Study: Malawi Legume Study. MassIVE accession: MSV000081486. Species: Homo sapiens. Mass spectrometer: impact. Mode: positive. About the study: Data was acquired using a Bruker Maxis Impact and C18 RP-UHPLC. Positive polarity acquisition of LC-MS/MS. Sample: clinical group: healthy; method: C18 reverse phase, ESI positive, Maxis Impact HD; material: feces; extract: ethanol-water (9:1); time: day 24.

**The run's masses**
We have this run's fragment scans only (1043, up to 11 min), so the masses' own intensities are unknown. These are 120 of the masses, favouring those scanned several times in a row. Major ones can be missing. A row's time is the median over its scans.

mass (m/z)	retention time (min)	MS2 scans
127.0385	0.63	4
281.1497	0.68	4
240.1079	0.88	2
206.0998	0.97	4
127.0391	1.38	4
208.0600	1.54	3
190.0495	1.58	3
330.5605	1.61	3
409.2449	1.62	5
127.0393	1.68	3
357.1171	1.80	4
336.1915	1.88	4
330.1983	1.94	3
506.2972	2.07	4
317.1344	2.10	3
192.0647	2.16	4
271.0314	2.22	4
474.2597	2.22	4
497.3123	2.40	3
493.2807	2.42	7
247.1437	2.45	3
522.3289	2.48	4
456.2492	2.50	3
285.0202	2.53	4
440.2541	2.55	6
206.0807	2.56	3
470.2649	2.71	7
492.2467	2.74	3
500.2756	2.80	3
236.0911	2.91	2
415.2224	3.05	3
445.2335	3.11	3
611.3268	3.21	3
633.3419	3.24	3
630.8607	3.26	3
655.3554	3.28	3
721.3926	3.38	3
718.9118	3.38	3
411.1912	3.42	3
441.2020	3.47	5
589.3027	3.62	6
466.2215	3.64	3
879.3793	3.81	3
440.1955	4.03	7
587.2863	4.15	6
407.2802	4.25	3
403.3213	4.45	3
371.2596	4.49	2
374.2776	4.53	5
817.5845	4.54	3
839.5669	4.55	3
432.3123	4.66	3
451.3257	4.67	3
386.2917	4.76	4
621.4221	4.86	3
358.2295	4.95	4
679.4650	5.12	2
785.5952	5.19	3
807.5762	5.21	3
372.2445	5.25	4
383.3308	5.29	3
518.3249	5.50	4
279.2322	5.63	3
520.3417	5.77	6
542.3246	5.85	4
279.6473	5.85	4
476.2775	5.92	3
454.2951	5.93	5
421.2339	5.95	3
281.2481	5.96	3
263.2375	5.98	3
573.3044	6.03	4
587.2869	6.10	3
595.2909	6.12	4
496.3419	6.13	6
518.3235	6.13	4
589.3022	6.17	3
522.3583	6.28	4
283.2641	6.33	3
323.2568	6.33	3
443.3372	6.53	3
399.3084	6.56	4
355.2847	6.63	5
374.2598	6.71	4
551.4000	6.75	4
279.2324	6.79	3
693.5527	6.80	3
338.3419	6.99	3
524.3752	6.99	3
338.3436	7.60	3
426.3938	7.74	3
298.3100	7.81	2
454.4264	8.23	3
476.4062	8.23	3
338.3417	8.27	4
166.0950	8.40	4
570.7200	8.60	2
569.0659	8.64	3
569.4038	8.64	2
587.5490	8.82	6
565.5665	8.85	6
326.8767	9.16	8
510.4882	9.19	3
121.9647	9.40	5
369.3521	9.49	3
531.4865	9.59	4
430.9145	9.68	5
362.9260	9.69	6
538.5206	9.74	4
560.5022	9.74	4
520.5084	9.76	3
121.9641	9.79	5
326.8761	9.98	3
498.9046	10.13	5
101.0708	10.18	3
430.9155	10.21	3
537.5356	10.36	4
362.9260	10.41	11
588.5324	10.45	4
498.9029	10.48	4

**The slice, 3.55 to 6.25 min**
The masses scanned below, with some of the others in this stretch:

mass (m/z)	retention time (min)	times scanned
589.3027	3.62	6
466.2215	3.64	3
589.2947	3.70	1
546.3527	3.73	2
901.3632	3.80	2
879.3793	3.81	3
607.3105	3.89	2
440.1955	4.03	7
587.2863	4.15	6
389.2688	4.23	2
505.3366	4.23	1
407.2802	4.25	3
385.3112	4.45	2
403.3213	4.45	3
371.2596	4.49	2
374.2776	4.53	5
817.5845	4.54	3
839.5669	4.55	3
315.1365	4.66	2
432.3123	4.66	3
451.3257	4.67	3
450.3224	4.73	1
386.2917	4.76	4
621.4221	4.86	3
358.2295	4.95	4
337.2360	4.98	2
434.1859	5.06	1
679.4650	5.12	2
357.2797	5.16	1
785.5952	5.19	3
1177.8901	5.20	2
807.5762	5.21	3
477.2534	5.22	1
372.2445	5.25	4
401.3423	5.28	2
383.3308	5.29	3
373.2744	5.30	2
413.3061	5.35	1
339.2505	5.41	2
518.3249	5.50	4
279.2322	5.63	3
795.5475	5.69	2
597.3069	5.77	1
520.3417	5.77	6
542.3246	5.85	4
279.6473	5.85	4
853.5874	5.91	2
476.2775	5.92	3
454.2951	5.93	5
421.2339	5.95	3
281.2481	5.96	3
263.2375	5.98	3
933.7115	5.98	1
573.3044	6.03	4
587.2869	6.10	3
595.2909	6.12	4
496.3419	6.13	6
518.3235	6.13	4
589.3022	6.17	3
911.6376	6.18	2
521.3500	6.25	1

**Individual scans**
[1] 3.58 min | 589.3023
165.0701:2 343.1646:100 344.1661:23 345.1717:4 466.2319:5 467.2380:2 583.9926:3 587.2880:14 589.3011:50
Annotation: Tentatively C=CC1=C(C)C(CC2=NC(=Cc3[nH]c(CC4NC(=O)C(C)=C4CC)c(C)c3CCC(=O)O)C(CCC(=O)O)=C2C)NC1=O (C33H40N4O6, [M+H]+). Likely class: Tetrapyrroles and derivatives.
Possible structures for C33H40N4O6 [M+H]+ (probability):
- 58% C=CC1=C(C)C(CC2=NC(=Cc3[nH]c(CC4NC(=O)C(C)=C4CC)c(C)c3CCC(=O)O)C(CCC(=O)O)=C2C)NC1=O
- 42% none of these
Peak formulas, by exact mass:
- 343.1646 C19H23N2O4+
- 466.2319 C26H32N3O5+
- 589.3011 C33H41N4O6+ (precursor)

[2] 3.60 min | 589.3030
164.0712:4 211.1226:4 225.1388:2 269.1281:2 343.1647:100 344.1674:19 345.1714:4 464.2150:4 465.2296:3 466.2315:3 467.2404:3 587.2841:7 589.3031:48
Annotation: Tentatively C=CC1=C(C)C(CC2=NC(=Cc3[nH]c(CC4NC(=O)C(C)=C4CC)c(C)c3CCC(=O)O)C(CCC(=O)O)=C2C)NC1=O (C33H40N4O6, [M+H]+).
Possible structures for C33H40N4O6 [M+H]+ (probability):
- 59% C=CC1=C(C)C(CC2=NC(=Cc3[nH]c(CC4NC(=O)C(C)=C4CC)c(C)c3CCC(=O)O)C(CCC(=O)O)=C2C)NC1=O
- 41% none of these
Peak formulas, by exact mass:
- 343.1647 C19H23N2O4+
- 589.3031 C33H41N4O6+ (precursor)

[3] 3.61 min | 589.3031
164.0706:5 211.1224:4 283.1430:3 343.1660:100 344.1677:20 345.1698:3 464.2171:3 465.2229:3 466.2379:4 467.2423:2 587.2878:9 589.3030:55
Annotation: Tentatively C=CC1=C(C)C(CC2=NC(=Cc3[nH]c(CC4NC(=O)C(C)=C4CC)c(C)c3CCC(=O)O)C(CCC(=O)O)=C2C)NC1=O (C33H40N4O6, [M+H]+). Likely class: Tetrapyrroles and derivatives.
Possible structures for C33H40N4O6 [M+H]+ (probability):
- 59% C=CC1=C(C)C(CC2=NC(=Cc3[nH]c(CC4NC(=O)C(C)=C4CC)c(C)c3CCC(=O)O)C(CCC(=O)O)=C2C)NC1=O
- 41% none of these
Peak formulas, by exact mass:
- 164.0706 C9H10NO2+
- 211.1224 C14H15N2+
- 343.1660 C19H23N2O4+
- 589.3030 C33H41N4O6+ (precursor)

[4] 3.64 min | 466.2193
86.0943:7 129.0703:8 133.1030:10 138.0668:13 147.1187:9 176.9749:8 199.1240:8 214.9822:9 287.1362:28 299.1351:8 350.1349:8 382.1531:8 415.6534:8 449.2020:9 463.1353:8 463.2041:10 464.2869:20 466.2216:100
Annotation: Low-mass fragments fit 129.0703 C10H9+. No formula scored well. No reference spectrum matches.

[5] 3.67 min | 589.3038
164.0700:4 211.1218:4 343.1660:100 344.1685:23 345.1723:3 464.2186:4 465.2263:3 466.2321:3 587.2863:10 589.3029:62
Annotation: Tentatively C=CC1=C(C)C(CC2=NC(=Cc3[nH]c(CC4NC(=O)C(C)=C4CC)c(C)c3CCC(=O)O)C(CCC(=O)O)=C2C)NC1=O (C33H40N4O6, [M+H]+). Likely class: Tetrapyrroles and derivatives.
Possible structures for C33H40N4O6 [M+H]+ (probability):
- 59% C=CC1=C(C)C(CC2=NC(=Cc3[nH]c(CC4NC(=O)C(C)=C4CC)c(C)c3CCC(=O)O)C(CCC(=O)O)=C2C)NC1=O
- 41% none of these
Peak formulas, by exact mass:
- 164.0700 C9H10NO2+
- 343.1660 C19H23N2O4+
- 589.3029 C33H41N4O6+ (precursor)

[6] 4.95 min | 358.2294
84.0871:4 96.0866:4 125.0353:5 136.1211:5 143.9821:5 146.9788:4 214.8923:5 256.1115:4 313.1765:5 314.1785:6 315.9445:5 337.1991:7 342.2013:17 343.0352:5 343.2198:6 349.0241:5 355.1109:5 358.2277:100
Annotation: Best ion formula, uncertain: C24H28N3+. A better scan would help confirm this.

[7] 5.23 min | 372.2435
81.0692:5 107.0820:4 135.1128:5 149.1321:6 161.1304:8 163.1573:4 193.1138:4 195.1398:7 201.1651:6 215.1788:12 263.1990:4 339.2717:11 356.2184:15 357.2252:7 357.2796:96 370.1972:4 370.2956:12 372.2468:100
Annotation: Ion formula C25H30N3+; adduct and structure open. A better scan would help confirm this. Some main peaks are unassigned, so the spectrum may be mixed.

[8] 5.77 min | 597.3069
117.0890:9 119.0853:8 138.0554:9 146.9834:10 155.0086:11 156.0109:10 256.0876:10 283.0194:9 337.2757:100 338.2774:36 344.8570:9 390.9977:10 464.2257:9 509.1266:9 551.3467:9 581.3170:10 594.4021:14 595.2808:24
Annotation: A weak lead: LPI 18:2, C27H49O12P, [M+H]+.
Peak formulas, by exact mass:
- 119.0853 C9H11+
- 146.9834 C4H4O4P+
- 283.0194 C8H12O9P+
- 337.2757 C21H37O3+

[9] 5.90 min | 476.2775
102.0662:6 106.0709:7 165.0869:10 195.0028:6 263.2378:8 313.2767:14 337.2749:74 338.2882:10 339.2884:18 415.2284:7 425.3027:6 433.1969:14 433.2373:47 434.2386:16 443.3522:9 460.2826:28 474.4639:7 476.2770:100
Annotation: Ion formula C21H44NNaO7P+; adduct and structure open. A better scan would help confirm this.

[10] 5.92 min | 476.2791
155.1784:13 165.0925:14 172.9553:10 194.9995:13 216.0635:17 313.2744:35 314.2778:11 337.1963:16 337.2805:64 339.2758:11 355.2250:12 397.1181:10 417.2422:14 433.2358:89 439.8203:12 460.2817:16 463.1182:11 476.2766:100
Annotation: A weak lead: LPE 16:0, C21H44NO7P, [M+Na]+. A better scan would help confirm this.
Peak formulas, by exact mass:
- 155.1784 C11H23+
- 313.2744 C19H37O3+
- 355.2250 C16H36O6P+
- 417.2422 C21H38O6P+
- 433.2358 C19H39NaO7P+
- 476.2766 C21H44NNaO7P+ (precursor)

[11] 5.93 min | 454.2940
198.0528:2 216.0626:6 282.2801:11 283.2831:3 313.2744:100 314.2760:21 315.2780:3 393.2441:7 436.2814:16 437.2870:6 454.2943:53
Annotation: Elutes with scan 10, and the two masses fit one molecule, C21H44NO7P, as [M+Na]+ there and [M+H]+ here. lysophosphatidylethanolamine; LPE 16:0; C21H44NO7P; [M+H]+. Branching and the place of the chain on the backbone are not determined.
Peak formulas, by exact mass:
- 216.0626 C5H15NO6P+
- 282.2801 C18H36NO+
- 313.2744 C19H37O3+
- 436.2814 C21H43NO6P+
- 454.2943 C21H45NO7P+ (precursor)

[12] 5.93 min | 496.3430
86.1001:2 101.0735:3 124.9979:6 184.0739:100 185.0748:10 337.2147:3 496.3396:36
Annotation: Ion formula C24H51NO7P+; adduct and structure open. A better scan would help confirm this.
Peak formulas, by exact mass:
- 184.0739 C5H15NO4P+
- 496.3396 C24H51NO7P+ (precursor)

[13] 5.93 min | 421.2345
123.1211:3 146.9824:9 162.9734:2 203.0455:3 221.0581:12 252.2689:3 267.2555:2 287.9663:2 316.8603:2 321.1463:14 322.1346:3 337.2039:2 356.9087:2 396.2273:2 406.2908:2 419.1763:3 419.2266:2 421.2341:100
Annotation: Tentatively Tri(butoxyethyl)phosphate, CCCCOCCOP(=O)(OCCOCCCC)OCCOCCCC (C18H39O7P, [M+Na]+). Likely class: Organic phosphoric acids and derivatives.
Possible structures for C18H39O7P [M+Na]+ (probability):
- 63% Tri(butoxyethyl)phosphate, CCCCOCCOP(=O)(OCCOCCCC)OCCOCCCC
- 37% none of these
Peak formulas, by exact mass:
- 146.9824 C2H5NaO4P+
- 321.1463 C12H27NaO6P+
- 421.2341 C18H39NaO7P+ (precursor)

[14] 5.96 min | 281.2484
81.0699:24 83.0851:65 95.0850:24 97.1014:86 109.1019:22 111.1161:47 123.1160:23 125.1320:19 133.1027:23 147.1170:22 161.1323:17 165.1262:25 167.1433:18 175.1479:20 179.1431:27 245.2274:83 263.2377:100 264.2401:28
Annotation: C18H33O2+; most likely C18H32O2 as [M+H]+. No structure assigned. Likely class: Fatty Acyls.
Peak formulas, by exact mass:
- 81.0699 C6H9+
- 83.0851 C6H11+
- 95.0850 C7H11+
- 97.1014 C7H13+
- 109.1019 C8H13+
- 111.1161 C8H15+
- 123.1160 C9H15+
- 125.1320 C9H17+
- 147.1170 C11H15+
- 165.1262 C11H17O+
- 167.1433 C11H19O+
- 179.1431 C12H19O+
- 245.2274 C18H29+
- 263.2377 C18H31O+

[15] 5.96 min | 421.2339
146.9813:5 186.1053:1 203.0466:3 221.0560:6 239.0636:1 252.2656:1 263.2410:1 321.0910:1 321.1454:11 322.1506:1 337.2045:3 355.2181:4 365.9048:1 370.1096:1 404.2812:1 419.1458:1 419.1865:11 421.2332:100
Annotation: Tentatively Tri(butoxyethyl)phosphate, CCCCOCCOP(=O)(OCCOCCCC)OCCOCCCC (C18H39O7P, [M+Na]+).

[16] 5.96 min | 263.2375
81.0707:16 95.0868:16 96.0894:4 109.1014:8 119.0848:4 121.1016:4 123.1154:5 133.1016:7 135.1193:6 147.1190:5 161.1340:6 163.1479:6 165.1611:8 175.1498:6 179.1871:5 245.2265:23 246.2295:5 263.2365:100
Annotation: Appears at about the same time as scan 14, and together they fit one molecule, C18H32O2, as [M+H]+ there and [M+H-H2O]+ here. The ion is then C18H31O+.
Peak formulas, by exact mass:
- 81.0707 C6H9+
- 95.0868 C7H11+
- 109.1014 C8H13+
- 119.0848 C9H11+
- 121.1016 C9H13+
- 133.1016 C10H13+
- 163.1479 C12H19+
- 245.2265 C18H29+
- 263.2365 C18H31O+ (precursor)

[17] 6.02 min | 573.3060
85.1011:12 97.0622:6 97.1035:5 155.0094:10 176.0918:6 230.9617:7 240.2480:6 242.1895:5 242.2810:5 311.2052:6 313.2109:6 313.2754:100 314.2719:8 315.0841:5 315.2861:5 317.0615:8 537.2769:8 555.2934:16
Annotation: A weak lead: LPI 16:0, C25H49O12P, [M+H]+.
Peak formulas, by exact mass:
- 85.1011 C6H13+
- 155.0094 C3H8O5P+
- 311.2052 C14H31O7+
- 313.2754 C19H37O3+
- 317.0615 C9H18O10P+
- 555.2934 C25H48O11P+

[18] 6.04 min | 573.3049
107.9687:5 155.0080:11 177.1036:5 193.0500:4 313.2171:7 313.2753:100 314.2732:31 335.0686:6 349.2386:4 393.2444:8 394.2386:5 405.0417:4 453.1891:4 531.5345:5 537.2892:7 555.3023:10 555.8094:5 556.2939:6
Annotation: Likely the lipid LPI 16:0 (C25H49O12P, [M+H]+).
Peak formulas, by exact mass:
- 193.0500 C10H9O4+
- 313.2171 C21H29O2+
- 313.2753 C19H37O3+

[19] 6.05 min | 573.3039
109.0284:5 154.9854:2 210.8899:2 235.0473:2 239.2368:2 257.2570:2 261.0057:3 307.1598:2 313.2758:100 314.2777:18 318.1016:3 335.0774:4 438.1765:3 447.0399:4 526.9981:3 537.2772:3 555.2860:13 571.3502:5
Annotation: Likely the lipid LPI 16:0 (C25H49O12P, [M+H]+).
Peak formulas, by exact mass:
- 109.0284 C6H5O2+
- 313.2758 C19H37O3+

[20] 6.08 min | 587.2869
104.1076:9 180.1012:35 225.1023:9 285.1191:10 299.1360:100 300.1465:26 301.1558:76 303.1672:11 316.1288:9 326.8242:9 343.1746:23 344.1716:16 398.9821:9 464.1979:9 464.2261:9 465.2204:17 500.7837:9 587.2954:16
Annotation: Best ion formula, uncertain: C33H39N4O6+. Likely class: Tetrapyrroles and derivatives.
Peak formulas, by exact mass:
- 104.1076 C5H14NO+
- 180.1012 C10H14NO2+
- 225.1023 C14H13N2O+
- 285.1191 C11H17N4O5+
- 299.1360 C12H19N4O5+
- 301.1558 C17H21N2O3+
- 303.1672 C12H23N4O5+
- 316.1288 C16H18N3O4+
- 465.2204 C30H29N2O3+

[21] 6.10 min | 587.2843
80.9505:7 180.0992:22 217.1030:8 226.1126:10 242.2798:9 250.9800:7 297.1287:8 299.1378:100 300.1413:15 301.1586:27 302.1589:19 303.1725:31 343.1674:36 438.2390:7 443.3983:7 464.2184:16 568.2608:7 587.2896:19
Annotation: Best ion formula, uncertain: C33H39N4O6+. A better scan would help confirm this.
Peak formulas, by exact mass:
- 217.1030 C17H13+
- 297.1287 C22H17O+
- 299.1378 C17H19N2O3+
- 301.1586 C22H21O+
- 302.1589 C14H24NO6+
- 438.2390 C25H32N3O4+
- 464.2184 C26H30N3O5+
- 587.2896 C33H39N4O6+ (precursor)

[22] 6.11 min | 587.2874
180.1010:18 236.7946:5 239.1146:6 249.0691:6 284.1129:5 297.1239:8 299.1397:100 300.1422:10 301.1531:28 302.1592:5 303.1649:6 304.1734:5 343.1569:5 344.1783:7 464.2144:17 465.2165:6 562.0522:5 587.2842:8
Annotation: Best ion formula, uncertain: C33H39N4O6+. Likely class: Tetrapyrroles and derivatives.
Peak formulas, by exact mass:
- 180.1010 C10H14NO2+
- 239.1146 C10H15N4O3+
- 284.1129 C13H18NO6+
- 297.1239 C17H17N2O3+
- 299.1397 C17H19N2O3+
- 303.1649 C12H23N4O5+
- 344.1783 C22H22N3O+
- 587.2842 C33H39N4O6+ (precursor)

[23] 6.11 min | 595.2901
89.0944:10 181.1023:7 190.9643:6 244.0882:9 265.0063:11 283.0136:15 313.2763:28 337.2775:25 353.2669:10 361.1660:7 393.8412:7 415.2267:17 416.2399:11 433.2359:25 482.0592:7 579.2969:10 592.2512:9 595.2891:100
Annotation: Best ion formula, uncertain: C25H49NaO12P+. This ion alone may not settle the call.

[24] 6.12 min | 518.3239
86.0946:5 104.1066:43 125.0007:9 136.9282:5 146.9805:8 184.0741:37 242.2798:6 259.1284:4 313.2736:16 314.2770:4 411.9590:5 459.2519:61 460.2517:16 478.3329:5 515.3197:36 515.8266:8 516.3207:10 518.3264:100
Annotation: Likely the lipid LPC 16:0 (C24H50NO7P, [M+Na]+).
Peak formulas, by exact mass:
- 104.1066 C5H14NO+
- 313.2736 C19H37O3+
- 459.2519 C21H41NaO7P+
- 478.3329 C24H49NO6P+
- 518.3264 C24H50NNaO7P+ (precursor)

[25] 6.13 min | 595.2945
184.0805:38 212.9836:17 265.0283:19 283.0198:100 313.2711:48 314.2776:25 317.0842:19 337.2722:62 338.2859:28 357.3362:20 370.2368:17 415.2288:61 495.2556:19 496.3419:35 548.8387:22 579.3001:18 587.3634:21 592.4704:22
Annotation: Precursor loses C6H12O6 to 415.2288. No formula scored well. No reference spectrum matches.

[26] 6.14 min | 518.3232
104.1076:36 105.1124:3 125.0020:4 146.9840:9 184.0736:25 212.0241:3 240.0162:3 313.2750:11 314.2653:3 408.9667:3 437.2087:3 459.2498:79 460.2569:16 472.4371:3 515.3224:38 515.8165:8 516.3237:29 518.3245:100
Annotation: A weak lead: LPC 16:0, C24H50NO7P, [M+Na]+.
Peak formulas, by exact mass:
- 104.1076 C5H14NO+
- 146.9840 C4H4O4P+
- 313.2750 C19H37O3+
- 459.2498 C21H41NaO7P+
- 518.3245 C24H50NNaO7P+ (precursor)

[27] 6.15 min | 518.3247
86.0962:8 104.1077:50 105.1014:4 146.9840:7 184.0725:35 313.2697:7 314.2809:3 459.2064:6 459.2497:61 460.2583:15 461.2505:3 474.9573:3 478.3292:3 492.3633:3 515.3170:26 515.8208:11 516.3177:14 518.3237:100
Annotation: Likely the lipid LPC 16:0 (C24H50NO7P, [M+Na]+). A better scan would help confirm this.
Peak formulas, by exact mass:
- 86.0962 C5H12N+
- 104.1077 C5H14NO+
- 146.9840 C4H4O4P+
- 459.2497 C21H41NaO7P+
- 518.3237 C24H50NNaO7P+ (precursor)

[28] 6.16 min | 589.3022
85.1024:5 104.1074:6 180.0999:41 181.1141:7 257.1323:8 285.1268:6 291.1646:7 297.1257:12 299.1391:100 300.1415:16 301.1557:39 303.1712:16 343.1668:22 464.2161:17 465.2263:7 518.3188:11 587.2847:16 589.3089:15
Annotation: Best ion formula, uncertain: C33H41N4O6+. Likely class: Tetrapyrroles and derivatives.
Possible structures for C33H40N4O6 [M+H]+ (probability):
- 14% C=CC1=C(C)C(CC2=NC(=Cc3[nH]c(CC4NC(=O)C(C)=C4CC)c(C)c3CCC(=O)O)C(CCC(=O)O)=C2C)NC1=O
- 5% C=CC1=C(C)C(Cc2[nH]c(Cc3[nH]c(CC4=C(CC)C(C)C(=O)N4)c(C)c3CCC(=O)O)c(CCC(=O)O)c2C)=NC1=O
- 5% C=CC1=C(C)C(Cc2[nH]c(Cc3[nH]c(CC4=NC(=O)C(C)C4CC)c(C)c3CCC(=O)O)c(CCC(=O)O)c2C)=NC1=O
- 76% none of these
Peak formulas, by exact mass:
- 85.1024 C6H13+
- 104.1074 C5H14NO+
- 257.1323 C20H17+
- 285.1268 C21H17O+
- 291.1646 C11H23N4O5+
- 299.1391 C17H19N2O3+
- 301.1557 C17H21N2O3+
- 303.1712 C17H23N2O3+
- 464.2161 C26H30N3O5+
- 465.2263 C28H33O6+
- 589.3089 C33H41N4O6+ (precursor)

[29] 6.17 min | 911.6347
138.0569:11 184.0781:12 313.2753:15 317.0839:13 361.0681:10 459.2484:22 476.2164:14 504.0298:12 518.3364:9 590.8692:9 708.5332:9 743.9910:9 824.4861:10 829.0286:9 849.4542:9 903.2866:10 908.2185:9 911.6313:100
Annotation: Best ion formula, uncertain: C45H92NaO16+. This ion alone may not settle the call.

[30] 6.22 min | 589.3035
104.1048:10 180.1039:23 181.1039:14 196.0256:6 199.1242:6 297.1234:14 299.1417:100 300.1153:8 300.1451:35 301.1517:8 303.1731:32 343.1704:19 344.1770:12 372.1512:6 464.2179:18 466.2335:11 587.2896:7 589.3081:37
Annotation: Best ion formula, uncertain: C33H41N4O6+.
Possible structures for C33H40N4O6 [M+H]+ (probability):
- 5% C=CC1=C(C)C(CC2=NC(=Cc3[nH]c(CC4NC(=O)C(C)=C4CC)c(C)c3CCC(=O)O)C(CCC(=O)O)=C2C)NC1=O
- 5% C=CC1=C(C)C(Cc2[nH]c(Cc3[nH]c(CC4=C(CC)C(C)C(=O)N4)c(C)c3CCC(=O)O)c(CCC(=O)O)c2C)=NC1=O
- 4% C=CC1=C(C)C(Cc2[nH]c(Cc3[nH]c(CC4=NC(=O)C(C)C4CC)c(C)c3CCC(=O)O)c(CCC(=O)O)c2C)=NC1=O
- 86% none of these
Peak formulas, by exact mass:
- 196.0256 C8H6NO5+
- 199.1242 C13H15N2+
- 297.1234 C17H17N2O3+
- 301.1517 C12H21N4O5+
- 343.1704 C24H23O2+
- 344.1770 C22H22N3O+
- 464.2179 C26H30N3O5+
- 466.2335 C26H32N3O5+
- 589.3081 C33H41N4O6+ (precursor)

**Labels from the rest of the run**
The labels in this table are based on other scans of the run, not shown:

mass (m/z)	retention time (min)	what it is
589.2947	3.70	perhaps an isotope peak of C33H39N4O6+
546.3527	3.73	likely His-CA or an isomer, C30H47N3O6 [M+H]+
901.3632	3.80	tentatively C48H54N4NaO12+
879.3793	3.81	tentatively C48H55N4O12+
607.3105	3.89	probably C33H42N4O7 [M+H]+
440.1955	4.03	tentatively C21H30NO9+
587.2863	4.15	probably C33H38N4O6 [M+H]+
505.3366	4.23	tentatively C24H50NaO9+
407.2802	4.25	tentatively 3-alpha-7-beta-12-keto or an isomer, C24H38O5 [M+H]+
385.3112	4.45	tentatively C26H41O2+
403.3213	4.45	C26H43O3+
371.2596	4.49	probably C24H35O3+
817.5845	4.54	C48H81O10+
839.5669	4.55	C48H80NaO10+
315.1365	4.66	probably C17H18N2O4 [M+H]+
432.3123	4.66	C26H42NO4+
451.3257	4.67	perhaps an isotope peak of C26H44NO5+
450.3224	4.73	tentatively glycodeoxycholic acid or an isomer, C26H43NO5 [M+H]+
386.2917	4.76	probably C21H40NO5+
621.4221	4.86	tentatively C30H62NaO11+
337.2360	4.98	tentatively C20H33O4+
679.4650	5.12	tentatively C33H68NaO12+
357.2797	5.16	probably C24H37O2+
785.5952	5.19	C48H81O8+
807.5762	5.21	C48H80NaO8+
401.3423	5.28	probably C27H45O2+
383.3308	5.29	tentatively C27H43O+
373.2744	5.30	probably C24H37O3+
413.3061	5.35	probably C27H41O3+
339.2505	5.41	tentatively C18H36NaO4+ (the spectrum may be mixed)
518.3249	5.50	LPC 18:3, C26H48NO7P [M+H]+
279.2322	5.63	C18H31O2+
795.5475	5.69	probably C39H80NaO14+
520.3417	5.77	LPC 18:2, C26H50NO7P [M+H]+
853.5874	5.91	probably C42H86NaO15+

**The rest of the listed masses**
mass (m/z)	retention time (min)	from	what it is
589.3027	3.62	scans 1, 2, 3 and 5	tentatively C=CC1=C(C)C(CC2=NC(=Cc3[nH]c(CC4NC(=O)C(C)=C4CC)c(C)c3CCC(=O)O)C(CCC(=O)O)=C2C)NC1=O, C33H40N4O6 [M+H]+
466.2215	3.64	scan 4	no label
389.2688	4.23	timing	probably [M+H-H2O]+ of the molecule that gives 407.2802 (tentatively 3-alpha-7-beta-12-keto or an isomer)
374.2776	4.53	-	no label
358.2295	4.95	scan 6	tentatively C24H28N3+
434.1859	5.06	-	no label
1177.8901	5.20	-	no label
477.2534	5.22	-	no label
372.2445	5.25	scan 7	probably C25H30N3+ (the spectrum may be mixed)
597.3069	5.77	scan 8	tentatively LPI 18:2, C27H49O12P [M+H]+
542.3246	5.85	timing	probably [M+Na]+ of the molecule that gives 520.3417 (LPC 18:2)
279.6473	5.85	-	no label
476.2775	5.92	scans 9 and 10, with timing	probably [M+Na]+ of the molecule that gives 454.2951 (LPE 16:0)
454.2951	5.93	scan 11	LPE 16:0, C21H44NO7P [M+H]+
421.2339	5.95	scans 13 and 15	tentatively Tri(butoxyethyl)phosphate, C18H39O7P [M+Na]+, usually a lab contaminant
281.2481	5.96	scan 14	probably C18H32O2 [M+H]+
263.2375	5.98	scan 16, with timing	probably [M+H-H2O]+ of the molecule that gives 281.2481 (C18H32O2)
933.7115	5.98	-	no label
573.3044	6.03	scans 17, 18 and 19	likely LPI 16:0, C25H49O12P [M+H]+
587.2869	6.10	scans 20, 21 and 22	tentatively C33H39N4O6+
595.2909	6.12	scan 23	tentatively C25H49NaO12P+
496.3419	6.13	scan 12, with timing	probably [M+H]+ of the molecule that gives 518.3235 (likely LPC 16:0)
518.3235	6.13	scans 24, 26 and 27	likely LPC 16:0, C24H50NO7P [M+Na]+
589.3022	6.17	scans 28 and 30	tentatively C33H41N4O6+
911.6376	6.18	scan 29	tentatively C45H92NaO16+
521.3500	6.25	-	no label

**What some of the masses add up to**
- At 4.25 min, 2 masses probably come from one molecule, tentatively 3-alpha-7-beta-12-keto or an isomer (C24H38O5): 407.2802 [M+H]+ and 389.2688 [M+H-H2O]+.
- At 5.77 min, 2 masses probably come from one molecule, LPC 18:2 (C26H50NO7P): 520.3417 [M+H]+ and 542.3246 [M+Na]+.
- At 5.93 min, 2 masses probably come from one molecule, LPE 16:0 (C21H44NO7P): 454.2951 [M+H]+ and 476.2775 [M+Na]+.
- At 5.96 min, 2 masses probably come from one molecule, C18H32O2: 281.2481 [M+H]+ and 263.2375 [M+H-H2O]+.
- At 6.13 min, 2 masses probably come from one molecule, likely LPC 16:0 (C24H50NO7P): 518.3235 [M+Na]+ and 496.3419 [M+H]+.